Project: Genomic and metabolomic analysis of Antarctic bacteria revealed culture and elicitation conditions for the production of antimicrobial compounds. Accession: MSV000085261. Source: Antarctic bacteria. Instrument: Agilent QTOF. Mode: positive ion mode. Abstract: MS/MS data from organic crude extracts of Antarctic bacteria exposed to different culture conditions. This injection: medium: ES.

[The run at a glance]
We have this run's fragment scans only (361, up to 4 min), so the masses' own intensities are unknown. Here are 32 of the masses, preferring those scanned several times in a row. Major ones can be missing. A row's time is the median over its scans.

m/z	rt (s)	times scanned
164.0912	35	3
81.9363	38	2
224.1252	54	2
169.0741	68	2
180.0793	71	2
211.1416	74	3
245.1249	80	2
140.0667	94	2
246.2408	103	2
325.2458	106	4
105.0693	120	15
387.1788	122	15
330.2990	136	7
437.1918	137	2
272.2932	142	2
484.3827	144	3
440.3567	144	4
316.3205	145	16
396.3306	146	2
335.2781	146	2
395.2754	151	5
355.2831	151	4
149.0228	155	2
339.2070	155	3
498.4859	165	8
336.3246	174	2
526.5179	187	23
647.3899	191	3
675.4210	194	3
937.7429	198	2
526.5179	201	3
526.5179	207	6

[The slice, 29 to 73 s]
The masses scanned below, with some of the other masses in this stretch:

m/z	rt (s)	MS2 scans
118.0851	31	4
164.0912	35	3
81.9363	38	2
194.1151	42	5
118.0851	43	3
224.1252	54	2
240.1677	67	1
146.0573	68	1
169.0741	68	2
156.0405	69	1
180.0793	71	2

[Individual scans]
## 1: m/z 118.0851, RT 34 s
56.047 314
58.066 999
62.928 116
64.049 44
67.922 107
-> Ion formula C5H12NO2+; adduct and structure open.
Peak formulas, by exact mass:
  58.066 = C3H8N+ (loss of C2H4O2)

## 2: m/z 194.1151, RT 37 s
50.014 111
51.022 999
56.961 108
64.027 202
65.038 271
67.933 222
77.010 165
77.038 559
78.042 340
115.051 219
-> Ion formula C11H16NO2+; adduct and structure open.
Peak formulas, by exact mass:
  77.038 = C6H5+
  65.038 = C5H5+
  51.022 = C4H3+

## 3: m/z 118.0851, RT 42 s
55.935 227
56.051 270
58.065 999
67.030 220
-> Ion formula C5H12NO2+; adduct and structure open.
Peak formulas, by exact mass:
  58.065 = C3H8N+ (loss of C2H4O2)

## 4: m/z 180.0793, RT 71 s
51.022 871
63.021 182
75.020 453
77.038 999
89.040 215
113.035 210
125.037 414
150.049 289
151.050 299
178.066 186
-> C13H10N+; most likely C13H9N as [M+H]+. No structure assigned.
Ranked candidates for C13H9N [M+H]+:
  Acridine, c1ccc2nc3ccccc3cc2c1 34%
  not listed 66%
Peak formulas, by exact mass:
  89.040 = C7H5+ (loss of C6H5N)
  77.038 = C6H5+
  63.021 = C5H3+
  51.022 = C4H3+

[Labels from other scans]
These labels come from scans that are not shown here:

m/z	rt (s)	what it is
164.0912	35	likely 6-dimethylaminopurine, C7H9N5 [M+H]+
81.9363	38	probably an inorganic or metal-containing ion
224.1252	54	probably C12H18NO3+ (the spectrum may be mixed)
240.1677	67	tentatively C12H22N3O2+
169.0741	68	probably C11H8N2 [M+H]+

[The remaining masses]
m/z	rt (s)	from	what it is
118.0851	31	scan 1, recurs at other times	C5H12NO2+ (perhaps background, or a peak's tail)
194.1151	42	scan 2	C11H16NO2+
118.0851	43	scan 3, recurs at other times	C5H12NO2+ (perhaps background, or a peak's tail)
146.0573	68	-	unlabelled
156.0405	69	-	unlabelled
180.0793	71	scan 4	probably C13H9N [M+H]+